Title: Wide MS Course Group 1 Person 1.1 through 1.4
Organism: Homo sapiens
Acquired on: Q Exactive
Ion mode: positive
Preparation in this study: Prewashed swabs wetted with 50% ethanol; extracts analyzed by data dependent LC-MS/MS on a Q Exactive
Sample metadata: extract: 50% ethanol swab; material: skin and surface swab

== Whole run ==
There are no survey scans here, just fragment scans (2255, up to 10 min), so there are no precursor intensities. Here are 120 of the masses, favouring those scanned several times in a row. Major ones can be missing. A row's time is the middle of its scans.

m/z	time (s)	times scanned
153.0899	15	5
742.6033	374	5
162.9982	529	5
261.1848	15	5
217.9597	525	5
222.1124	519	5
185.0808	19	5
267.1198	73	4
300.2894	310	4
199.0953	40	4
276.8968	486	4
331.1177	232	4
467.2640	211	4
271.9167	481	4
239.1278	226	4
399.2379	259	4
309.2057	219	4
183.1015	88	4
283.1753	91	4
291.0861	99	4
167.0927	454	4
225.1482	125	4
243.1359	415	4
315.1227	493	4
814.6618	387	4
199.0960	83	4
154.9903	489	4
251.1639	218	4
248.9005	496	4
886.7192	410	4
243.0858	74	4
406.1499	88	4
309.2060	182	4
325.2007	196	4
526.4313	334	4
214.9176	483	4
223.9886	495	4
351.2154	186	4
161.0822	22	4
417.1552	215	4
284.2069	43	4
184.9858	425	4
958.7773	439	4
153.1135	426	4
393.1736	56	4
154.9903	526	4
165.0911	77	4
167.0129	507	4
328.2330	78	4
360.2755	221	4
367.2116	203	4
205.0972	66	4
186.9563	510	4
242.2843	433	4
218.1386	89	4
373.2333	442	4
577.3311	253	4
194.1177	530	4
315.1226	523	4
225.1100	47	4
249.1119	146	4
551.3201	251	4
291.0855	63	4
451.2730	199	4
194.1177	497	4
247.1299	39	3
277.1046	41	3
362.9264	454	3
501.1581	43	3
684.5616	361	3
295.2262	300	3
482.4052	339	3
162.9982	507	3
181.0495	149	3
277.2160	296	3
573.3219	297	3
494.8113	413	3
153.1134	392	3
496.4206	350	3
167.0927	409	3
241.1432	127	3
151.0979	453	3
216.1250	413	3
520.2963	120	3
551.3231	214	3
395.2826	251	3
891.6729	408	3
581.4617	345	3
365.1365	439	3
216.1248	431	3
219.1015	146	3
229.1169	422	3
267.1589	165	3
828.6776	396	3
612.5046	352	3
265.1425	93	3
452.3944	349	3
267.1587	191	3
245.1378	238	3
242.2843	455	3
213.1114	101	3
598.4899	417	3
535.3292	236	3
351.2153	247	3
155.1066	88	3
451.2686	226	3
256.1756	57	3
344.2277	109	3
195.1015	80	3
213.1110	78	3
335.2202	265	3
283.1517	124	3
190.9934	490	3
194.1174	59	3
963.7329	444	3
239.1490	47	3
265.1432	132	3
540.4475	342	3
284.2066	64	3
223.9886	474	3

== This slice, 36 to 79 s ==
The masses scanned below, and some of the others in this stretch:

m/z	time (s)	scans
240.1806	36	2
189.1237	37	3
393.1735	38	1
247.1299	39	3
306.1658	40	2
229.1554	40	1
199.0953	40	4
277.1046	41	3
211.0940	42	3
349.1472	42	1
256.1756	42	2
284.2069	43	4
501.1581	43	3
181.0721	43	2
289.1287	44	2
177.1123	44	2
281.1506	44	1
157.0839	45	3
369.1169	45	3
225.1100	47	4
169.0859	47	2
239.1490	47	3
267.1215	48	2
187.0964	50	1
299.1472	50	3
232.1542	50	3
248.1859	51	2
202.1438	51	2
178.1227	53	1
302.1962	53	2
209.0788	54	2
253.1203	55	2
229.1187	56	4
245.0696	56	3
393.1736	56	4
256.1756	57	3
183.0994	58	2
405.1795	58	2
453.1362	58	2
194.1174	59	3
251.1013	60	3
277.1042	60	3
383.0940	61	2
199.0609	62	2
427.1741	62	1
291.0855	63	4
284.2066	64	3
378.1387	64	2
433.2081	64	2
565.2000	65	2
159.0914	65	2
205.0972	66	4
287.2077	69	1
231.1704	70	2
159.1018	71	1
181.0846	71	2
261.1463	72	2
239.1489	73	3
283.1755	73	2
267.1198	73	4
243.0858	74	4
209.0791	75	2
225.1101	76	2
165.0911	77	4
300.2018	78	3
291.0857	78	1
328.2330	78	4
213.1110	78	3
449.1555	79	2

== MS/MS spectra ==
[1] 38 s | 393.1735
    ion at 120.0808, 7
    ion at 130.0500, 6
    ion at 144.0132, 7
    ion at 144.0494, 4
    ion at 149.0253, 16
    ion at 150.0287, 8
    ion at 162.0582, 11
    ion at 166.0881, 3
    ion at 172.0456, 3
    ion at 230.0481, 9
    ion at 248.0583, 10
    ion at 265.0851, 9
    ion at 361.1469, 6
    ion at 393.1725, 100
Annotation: Mass differences fit CH4O to 361.1469. Small ions: 130.0500 C5H8NO3+, 120.0808 C8H10N+. Possible markers: 120.0808 (phenylalanine immonium). No formula scored well. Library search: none.

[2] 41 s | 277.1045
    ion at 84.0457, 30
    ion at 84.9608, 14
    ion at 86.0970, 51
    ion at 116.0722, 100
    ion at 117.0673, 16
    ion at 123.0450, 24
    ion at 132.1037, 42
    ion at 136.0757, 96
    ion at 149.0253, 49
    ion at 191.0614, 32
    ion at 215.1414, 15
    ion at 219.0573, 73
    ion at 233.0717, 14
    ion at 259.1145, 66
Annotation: Small ions: 136.0757 C8H10NO+, 86.0970 C5H12N+. Possible markers: 136.0757 (tyrosine immonium), 86.0970 (leucine or isoleucine immonium). No formula scored well. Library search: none.

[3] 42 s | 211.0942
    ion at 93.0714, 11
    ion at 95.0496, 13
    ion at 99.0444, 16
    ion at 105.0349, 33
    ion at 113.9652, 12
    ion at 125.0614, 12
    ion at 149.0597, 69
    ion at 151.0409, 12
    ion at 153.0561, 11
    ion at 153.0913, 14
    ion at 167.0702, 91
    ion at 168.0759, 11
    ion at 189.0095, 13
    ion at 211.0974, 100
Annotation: Small ions: 99.0444 C5H7O2+. No formula scored well. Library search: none.

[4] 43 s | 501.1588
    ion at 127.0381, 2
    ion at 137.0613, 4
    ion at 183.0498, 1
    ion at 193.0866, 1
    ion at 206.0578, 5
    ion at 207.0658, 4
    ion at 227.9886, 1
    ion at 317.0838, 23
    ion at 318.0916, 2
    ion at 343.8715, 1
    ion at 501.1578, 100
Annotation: Tentatively COc1cc(OC)c(OC2OC(COC3OCC(O)(CO)C3O)C(O)C(O)C2O)c(OC)c1 or a related isomer (C20H30O13, [M+Na]+). Likely class: Organooxygen compounds.
Peak assignments: m/z 183.0498 C5H11O7+; m/z 193.0866 C11H13O3+; m/z 206.0578 C11H10O4+•; m/z 207.0658 C11H11O4+; m/z 317.0838 C11H18NaO9+; m/z 501.1578 C20H30NaO13+ (precursor)

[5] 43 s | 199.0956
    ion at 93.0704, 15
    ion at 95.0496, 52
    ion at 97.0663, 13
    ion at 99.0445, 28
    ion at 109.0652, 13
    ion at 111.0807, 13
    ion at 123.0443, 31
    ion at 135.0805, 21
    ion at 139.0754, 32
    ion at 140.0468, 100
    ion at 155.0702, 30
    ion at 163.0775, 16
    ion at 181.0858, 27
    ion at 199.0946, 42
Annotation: Ion C10H15O4+, likely [M+H]+ of C10H14O4; structure open. This scan alone may not settle the call.
Peak assignments: m/z 93.0704 C7H9+; m/z 95.0496 C6H7O+; m/z 99.0445 C5H7O2+; m/z 109.0652 C7H9O+ (C3H6O3 lost); m/z 111.0807 C7H11O+ (C3H4O3 lost); m/z 123.0443 C7H7O2+ (C3H8O2 lost); m/z 135.0805 C9H11O+ (CH2O2 + H2O lost); m/z 139.0754 C8H11O2+ (C2H4O2 lost); m/z 140.0468 C7H8O3+•; m/z 155.0702 C8H11O3+ (C2H4O lost); m/z 181.0858 C10H13O3+ (H2O lost); m/z 199.0946 C10H15O4+ (precursor)

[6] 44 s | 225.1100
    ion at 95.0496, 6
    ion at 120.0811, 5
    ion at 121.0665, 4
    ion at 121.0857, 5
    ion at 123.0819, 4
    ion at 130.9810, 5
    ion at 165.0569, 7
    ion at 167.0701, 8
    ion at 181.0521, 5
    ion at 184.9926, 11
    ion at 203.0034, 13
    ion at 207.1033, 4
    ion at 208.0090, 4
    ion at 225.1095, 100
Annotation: Small ions: 121.0857 C5H13O3+, 120.0811 C8H10N+. Possible markers: 120.0811 (phenylalanine immonium). No formula scored well. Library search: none.

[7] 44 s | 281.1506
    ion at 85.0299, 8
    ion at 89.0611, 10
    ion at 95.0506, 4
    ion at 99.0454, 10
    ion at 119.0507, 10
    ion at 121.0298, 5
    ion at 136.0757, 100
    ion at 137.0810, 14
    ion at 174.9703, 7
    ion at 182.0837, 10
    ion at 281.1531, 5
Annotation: Tentative composition C14H21N2O4+. Likely class: Carboxylic acids and derivatives.
Peak assignments: m/z 136.0757 C8H10NO+; m/z 281.1531 C14H21N2O4+ (precursor)

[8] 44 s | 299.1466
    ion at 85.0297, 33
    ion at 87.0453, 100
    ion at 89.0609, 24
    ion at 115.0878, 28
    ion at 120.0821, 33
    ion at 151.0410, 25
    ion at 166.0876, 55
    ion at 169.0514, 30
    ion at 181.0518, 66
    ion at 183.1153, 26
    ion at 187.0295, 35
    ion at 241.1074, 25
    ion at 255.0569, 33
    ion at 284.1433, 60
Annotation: No formula scored well. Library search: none.

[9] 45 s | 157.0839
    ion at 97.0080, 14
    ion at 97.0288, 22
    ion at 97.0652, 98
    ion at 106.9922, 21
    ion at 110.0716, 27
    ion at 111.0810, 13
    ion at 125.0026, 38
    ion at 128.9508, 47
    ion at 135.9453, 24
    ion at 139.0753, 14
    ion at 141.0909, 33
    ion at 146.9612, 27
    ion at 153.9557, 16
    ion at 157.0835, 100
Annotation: Tentative composition C6H14NaO3+. This spectrum alone may not be enough to confirm it. Much of the strong signal is not assigned to this ion.

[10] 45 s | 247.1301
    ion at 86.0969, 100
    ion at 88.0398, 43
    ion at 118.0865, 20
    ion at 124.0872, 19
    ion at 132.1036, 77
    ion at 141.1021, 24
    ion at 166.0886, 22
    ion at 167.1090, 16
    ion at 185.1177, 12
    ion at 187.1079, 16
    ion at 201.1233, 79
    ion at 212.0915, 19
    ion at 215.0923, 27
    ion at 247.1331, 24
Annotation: Ion C10H19N2O5+, likely [M+H]+ of C10H18N2O5; structure open. Likely class: Carboxylic acids and derivatives.
Peak assignments: m/z 86.0969 C5H12N+; m/z 88.0398 C3H6NO2+; m/z 118.0865 C5H12NO2+; m/z 141.1021 C7H13N2O+; m/z 187.1079 C8H15N2O3+ (C2H4O2 lost); m/z 201.1233 C9H17N2O3+ (CH2O2 lost); m/z 212.0915 C10H14NO4+ (H2O + NH3 lost)

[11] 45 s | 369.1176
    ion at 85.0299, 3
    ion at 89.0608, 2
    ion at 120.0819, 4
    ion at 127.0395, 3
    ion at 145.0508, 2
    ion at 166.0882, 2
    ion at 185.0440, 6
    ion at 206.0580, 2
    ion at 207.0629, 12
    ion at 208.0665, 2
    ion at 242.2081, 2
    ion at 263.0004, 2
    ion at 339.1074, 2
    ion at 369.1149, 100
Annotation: Mass differences fit CH2O to 339.1074. Small ions: 127.0395 C6H7O3+. No formula scored well. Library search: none.

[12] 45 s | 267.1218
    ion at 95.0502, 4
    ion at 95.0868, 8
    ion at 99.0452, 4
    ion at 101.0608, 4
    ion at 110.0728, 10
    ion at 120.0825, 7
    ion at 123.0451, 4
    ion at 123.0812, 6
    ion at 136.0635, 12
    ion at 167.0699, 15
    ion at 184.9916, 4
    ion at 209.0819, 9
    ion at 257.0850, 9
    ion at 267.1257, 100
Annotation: Small ions: 123.0812 C8H11O+. No formula scored well. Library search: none.

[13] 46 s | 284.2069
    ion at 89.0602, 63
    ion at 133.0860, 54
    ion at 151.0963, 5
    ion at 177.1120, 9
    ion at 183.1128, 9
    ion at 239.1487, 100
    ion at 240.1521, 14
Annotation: [M+NH4]+ of C12H26O6; best candidate, uncertain: 3,6,9,12,15-Pentaoxaheptadecan-1-ol, CCOCCOCCOCCOCCOCCO. Likely class: Organooxygen compounds.
Structure candidates for C12H26O6 [M+NH4]+, most likely first: 3,6,9,12,15-Pentaoxaheptadecan-1-ol, CCOCCOCCOCCOCCOCCO (55%); other (45%)
Peak assignments: m/z 89.0602 C4H9O2+; m/z 133.0860 C6H13O3+; m/z 151.0963 C6H15O4+; m/z 239.1487 C10H23O6+ (C2H7N lost)

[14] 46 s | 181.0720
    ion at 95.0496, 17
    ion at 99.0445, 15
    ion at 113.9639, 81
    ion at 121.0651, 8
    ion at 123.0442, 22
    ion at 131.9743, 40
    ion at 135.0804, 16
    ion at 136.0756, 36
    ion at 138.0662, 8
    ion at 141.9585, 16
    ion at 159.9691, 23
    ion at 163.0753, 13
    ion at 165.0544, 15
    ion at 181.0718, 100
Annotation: Tentative composition C7H9N4O2+.

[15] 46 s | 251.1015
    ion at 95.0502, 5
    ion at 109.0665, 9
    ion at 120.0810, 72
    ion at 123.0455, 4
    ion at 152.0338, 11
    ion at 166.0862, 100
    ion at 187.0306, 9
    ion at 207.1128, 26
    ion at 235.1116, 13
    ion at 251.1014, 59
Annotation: Mass differences fit CO2 to 207.1128. Small ions: 120.0810 C8H10N+. Possible markers: 120.0810 (phenylalanine immonium). Tentative formulas, best first: C12H15N2O4+, score 0.27. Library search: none.

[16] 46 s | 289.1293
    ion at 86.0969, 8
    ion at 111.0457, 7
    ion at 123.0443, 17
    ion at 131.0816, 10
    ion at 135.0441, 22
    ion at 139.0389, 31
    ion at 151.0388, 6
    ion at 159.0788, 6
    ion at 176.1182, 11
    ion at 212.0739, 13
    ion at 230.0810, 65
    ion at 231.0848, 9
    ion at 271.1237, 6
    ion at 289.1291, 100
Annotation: Ion C14H17N4O3+, likely [M+H]+ of C14H16N4O3; structure open.
Peak assignments: m/z 86.0969 C5H12N+; m/z 123.0443 C7H7O2+; m/z 131.0816 C5H11N2O2+; m/z 135.0441 C8H7O2+; m/z 139.0389 C7H7O3+; m/z 151.0388 C8H7O3+; m/z 176.1182 C10H14N3+; m/z 230.0810 C13H12NO3+ (CH5N3 lost); m/z 289.1291 C14H17N4O3+ (precursor)

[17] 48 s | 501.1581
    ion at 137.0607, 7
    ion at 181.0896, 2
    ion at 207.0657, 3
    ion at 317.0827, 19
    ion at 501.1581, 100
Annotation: The ion is C20H30NaO13+. This scan alone may not settle the call.

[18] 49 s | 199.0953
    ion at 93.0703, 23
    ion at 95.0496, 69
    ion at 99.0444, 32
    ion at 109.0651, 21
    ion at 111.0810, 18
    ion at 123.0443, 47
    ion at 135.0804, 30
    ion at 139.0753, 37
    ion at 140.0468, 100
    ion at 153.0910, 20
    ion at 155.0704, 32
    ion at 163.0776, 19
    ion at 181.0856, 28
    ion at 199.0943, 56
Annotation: Mass differences fit H2O to 181.0856, CH2O2 to 153.0910, C2H4O2 to 139.0753, CH2O2 + H2O to 135.0804. Small ions: 155.0704 C8H11O3+, 135.0804 C9H11O+, 123.0443 C7H7O2+, 111.0810 C7H11O+, 109.0651 C7H9O+, 99.0444 C5H7O2+, 95.0496 C6H7O+, 93.0703 C7H9+. No formula scored well. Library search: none.

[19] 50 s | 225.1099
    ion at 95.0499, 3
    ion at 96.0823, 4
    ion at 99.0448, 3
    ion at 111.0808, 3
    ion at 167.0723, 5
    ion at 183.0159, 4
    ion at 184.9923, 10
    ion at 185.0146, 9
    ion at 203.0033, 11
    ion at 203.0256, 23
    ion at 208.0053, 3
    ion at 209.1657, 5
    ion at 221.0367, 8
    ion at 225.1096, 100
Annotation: Tentative composition C10H18NaO4+.

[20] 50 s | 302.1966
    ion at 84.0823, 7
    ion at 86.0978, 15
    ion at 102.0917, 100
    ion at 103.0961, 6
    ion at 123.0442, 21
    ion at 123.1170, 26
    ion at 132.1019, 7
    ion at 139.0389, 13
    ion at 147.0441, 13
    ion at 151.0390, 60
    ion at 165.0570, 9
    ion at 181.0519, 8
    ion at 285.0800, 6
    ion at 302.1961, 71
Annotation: [M+H]+ of C15H27NO5; best candidate, uncertain: CC1(C)CC(OC(=O)CCC(=O)O)CC(C)(C)N1CCO.
Structure candidates for C15H27NO5 [M+H]+, most likely first: CC1(C)CC(OC(=O)CCC(=O)O)CC(C)(C)N1CCO (70%); other (30%)
Peak assignments: m/z 102.0917 C5H12NO+; m/z 123.0442 C7H7O2+; m/z 123.1170 C9H15+; m/z 132.1019 C6H14NO2+; m/z 139.0389 C7H7O3+; m/z 147.0441 C9H7O2+; m/z 151.0390 C8H7O3+; m/z 302.1961 C15H28NO5+ (precursor)

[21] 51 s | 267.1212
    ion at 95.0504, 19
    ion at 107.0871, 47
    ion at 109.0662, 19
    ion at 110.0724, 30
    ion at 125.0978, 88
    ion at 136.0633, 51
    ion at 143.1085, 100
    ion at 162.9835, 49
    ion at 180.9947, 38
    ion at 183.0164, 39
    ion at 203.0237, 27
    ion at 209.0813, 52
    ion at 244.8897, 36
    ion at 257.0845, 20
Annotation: No formula scored well. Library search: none.

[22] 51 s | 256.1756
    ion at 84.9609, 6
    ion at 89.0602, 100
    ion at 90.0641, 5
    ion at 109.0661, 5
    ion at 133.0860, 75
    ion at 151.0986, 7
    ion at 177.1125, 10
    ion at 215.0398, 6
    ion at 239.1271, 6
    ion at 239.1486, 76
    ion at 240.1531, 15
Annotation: [M+NH4]+ of C10H22O6, probably pentaethylene glycol, OCCOCCOCCOCCOCCO. Likely class: Organooxygen compounds.
Structure candidates for C10H22O6 [M+NH4]+, most likely first: pentaethylene glycol, OCCOCCOCCOCCOCCO (88%); other (12%)
Peak assignments: m/z 89.0602 C4H9O2+; m/z 133.0860 C6H13O3+; m/z 177.1125 C8H17O4+; m/z 239.1486 C10H23O6+ (NH3 lost)

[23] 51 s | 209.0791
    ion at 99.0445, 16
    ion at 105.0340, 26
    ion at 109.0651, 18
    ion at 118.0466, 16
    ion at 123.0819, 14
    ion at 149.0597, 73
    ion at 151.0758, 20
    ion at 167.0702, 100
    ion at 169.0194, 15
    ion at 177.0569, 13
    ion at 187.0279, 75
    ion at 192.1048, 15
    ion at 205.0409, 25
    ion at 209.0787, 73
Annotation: Tentative composition C9H14NaO4+. Another ion of the same compound would help confirm this.

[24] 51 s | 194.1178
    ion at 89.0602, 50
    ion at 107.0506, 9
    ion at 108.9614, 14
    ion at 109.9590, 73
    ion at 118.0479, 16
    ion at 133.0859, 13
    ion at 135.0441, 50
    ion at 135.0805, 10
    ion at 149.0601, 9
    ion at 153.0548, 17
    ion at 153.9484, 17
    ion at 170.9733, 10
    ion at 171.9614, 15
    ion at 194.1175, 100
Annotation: The ion is C11H16NO2+.

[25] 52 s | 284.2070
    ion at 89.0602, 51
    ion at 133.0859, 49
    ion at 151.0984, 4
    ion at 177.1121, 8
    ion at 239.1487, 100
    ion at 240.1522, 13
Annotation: [M+NH4]+ of C12H26O6; best candidate, uncertain: 3,6,9,12,15-Pentaoxaheptadecan-1-ol, CCOCCOCCOCCOCCOCCO. Likely class: Organooxygen compounds.
Structure candidates for C12H26O6 [M+NH4]+, most likely first: 3,6,9,12,15-Pentaoxaheptadecan-1-ol, CCOCCOCCOCCOCCOCCO (55%); other (45%)
Peak assignments: m/z 89.0602 C4H9O2+; m/z 133.0859 C6H13O3+; m/z 239.1487 C10H23O6+ (C2H7N lost)

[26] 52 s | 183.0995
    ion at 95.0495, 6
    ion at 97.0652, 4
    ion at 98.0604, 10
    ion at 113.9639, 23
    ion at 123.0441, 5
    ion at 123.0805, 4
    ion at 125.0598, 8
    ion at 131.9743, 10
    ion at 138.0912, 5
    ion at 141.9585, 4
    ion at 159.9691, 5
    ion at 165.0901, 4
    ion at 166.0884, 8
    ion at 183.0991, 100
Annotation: Mass differences fit H2O to 165.0901. Small ions: 125.0598 C7H9O2+, 123.0441 C7H7O2+. No formula scored well. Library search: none.

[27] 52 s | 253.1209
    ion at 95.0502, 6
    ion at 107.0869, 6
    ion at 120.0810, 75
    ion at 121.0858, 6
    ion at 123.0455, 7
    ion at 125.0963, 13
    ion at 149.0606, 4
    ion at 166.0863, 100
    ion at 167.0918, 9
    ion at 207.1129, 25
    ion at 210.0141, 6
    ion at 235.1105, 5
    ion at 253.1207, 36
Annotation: Small ions: 125.0963 C8H13O+, 120.0810 C8H10N+. Possible markers: 120.0810 (phenylalanine immonium). Tentative formulas, best first: C9H21N2O4S+, score 0.48. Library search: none.

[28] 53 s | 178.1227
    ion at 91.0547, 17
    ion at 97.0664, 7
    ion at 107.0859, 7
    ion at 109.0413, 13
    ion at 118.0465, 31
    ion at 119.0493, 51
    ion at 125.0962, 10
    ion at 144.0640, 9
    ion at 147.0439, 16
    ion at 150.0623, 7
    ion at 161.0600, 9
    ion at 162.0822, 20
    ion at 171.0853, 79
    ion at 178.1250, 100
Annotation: Mass differences fit C3H9N to 119.0493. Small ions: 125.0962 C8H13O+, 107.0859 C8H11+, 91.0547 C7H7+. Possible markers: 91.0547 (benzyl or tropylium). No formula scored well. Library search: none.

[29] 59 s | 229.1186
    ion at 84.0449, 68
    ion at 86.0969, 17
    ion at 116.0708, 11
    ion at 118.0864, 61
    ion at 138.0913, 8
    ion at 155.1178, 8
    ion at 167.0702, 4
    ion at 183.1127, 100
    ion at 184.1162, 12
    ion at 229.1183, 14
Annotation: [M+H]+, C10H16N2O4, CC(C)C(NC(=O)C1CCC(=O)N1)C(=O)O, Pyroglutamylvaline [level 2]. Compound class: Organic acids and derivatives > Carboxylic acids and derivatives.
Peak assignments: m/z 84.0449 C4H6NO+; m/z 86.0969 C5H12N+; m/z 116.0708 C5H10NO2+; m/z 118.0864 C5H12NO2+; m/z 138.0913 C8H12NO+ (C2H5NO3 lost); m/z 155.1178 C8H15N2O+ (C2H2O3 lost); m/z 183.1127 C9H15N2O2+ (CH2O2 lost); m/z 229.1183 C10H17N2O4+ (precursor)

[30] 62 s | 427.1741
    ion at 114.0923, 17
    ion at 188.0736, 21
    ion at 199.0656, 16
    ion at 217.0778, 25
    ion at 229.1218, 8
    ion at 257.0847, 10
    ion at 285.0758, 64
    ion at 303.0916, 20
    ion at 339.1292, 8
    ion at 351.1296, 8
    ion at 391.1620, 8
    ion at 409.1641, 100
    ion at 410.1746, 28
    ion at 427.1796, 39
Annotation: Mass differences fit H2O to 409.1641. No formula scored well. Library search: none.

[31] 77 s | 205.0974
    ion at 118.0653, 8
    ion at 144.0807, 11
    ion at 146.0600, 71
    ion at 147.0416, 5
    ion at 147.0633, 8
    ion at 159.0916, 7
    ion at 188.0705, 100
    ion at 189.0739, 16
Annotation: C11H12N2O2, seen as [M+H]+. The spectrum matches Tryptophan, NC(Cc1c[nH]c2ccccc12)C(=O)O (MSI level 2). Ambiguous: O=C(O)CNCc1c[nH]c2ccccc12 fits too. Compound class: Indoles and derivatives.
Peak assignments: m/z 118.0653 C8H8N+ (C3H5NO2 lost); m/z 144.0807 C10H10N+ (CH3NO2 lost); m/z 146.0600 C9H8NO+ (C2H5NO lost); m/z 159.0916 C10H11N2+ (CH2O2 lost); m/z 188.0705 C11H10NO2+ (NH3 lost)

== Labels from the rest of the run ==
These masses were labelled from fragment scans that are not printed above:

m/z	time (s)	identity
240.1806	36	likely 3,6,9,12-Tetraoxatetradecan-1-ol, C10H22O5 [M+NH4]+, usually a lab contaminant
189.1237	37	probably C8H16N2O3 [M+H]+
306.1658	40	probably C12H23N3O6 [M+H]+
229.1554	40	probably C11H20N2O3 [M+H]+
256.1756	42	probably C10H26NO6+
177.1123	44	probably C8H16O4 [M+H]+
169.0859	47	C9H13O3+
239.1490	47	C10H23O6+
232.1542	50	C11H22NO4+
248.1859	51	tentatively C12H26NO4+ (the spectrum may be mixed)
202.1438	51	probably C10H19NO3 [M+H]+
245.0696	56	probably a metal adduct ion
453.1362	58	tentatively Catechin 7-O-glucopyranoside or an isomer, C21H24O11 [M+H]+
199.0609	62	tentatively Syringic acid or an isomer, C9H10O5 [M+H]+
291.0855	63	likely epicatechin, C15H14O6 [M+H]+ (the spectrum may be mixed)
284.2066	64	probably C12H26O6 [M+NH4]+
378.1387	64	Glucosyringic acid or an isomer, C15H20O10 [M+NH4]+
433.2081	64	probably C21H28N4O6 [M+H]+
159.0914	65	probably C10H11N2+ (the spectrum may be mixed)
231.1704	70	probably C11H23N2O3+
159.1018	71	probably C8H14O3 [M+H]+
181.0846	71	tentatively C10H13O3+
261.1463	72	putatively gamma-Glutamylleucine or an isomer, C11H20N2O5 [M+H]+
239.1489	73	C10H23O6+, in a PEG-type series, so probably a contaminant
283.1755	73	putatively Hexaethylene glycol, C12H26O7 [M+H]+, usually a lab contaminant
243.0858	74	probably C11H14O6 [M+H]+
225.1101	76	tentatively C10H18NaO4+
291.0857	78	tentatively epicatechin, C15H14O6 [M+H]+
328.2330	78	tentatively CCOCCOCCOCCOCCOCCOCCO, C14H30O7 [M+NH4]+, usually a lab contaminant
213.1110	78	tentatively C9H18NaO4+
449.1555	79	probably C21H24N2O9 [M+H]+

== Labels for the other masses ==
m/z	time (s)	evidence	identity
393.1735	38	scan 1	unknown
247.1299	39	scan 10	probably C10H18N2O5 [M+H]+
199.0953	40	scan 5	probably C10H14O4 [M+H]+
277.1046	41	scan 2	unknown
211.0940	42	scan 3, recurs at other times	unknown (perhaps background, or a peak's tail)
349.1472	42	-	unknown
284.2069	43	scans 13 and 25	tentatively 3,6,9,12,15-Pentaoxaheptadecan-1-ol, C12H26O6 [M+NH4]+, usually a lab contaminant
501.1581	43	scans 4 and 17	tentatively COc1cc(OC)c(OC2OC(COC3OCC(O)(CO)C3O)C(O)C(O)C2O)c(OC)c1 or an isomer, C20H30O13 [M+Na]+
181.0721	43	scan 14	tentatively C7H9N4O2+
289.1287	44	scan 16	probably C14H16N4O3 [M+H]+
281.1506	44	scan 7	tentatively C14H21N2O4+
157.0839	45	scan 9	tentatively C6H14NaO3+ (the spectrum may be mixed)
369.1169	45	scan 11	unknown
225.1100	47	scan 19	tentatively C10H18NaO4+
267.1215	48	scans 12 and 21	unknown
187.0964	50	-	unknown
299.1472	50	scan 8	unknown
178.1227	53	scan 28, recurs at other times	unknown (perhaps background, or a peak's tail)
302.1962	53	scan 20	tentatively CC1(C)CC(OC(=O)CCC(=O)O)CC(C)(C)N1CCO, C15H27NO5 [M+H]+, usually a lab contaminant
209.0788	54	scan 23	tentatively C9H14NaO4+
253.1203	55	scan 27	unknown
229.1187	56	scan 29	putatively Pyroglutamylvaline, C10H16N2O4 [M+H]+
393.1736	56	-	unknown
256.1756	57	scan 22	likely pentaethylene glycol, C10H22O6 [M+NH4]+, usually a lab contaminant
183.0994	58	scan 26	unknown
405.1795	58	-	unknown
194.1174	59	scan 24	probably C11H16NO2+
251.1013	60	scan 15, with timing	probably [M+Na]+ of the molecule that gives 229.1187 (putatively Pyroglutamylvaline)
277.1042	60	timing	probably [M+K]+ of the molecule that gives 256.1756 (likely pentaethylene glycol), usually a lab contaminant
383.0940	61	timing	probably [M+Na]+ of the molecule that gives 378.1387 (Glucosyringic acid or an isomer)
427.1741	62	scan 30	unknown
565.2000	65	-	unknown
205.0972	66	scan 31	putatively Tryptophan or an isomer, C11H12N2O2 [M+H]+
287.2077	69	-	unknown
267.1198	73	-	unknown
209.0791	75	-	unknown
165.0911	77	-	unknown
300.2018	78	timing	probably [M+NH4]+ of the molecule that gives 283.1755 (putatively Hexaethylene glycol), usually a lab contaminant

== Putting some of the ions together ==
- At 56 s, 2 masses probably come from one molecule, putatively Pyroglutamylvaline (C10H16N2O4): 229.1187 [M+H]+ and 251.1013 [M+Na]+.
- At 57 s, 2 masses probably come from one molecule, likely pentaethylene glycol (C10H22O6), usually a lab contaminant: 256.1756 [M+NH4]+ and 277.1042 [M+K]+.
- At 64 s, 2 masses probably come from one molecule, Glucosyringic acid or an isomer (C15H20O10): 378.1387 [M+NH4]+ and 383.0940 [M+Na]+.
- At 73 s, 2 masses probably come from one molecule, putatively Hexaethylene glycol (C12H26O7), usually a lab contaminant: 283.1755 [M+H]+ and 300.2018 [M+NH4]+.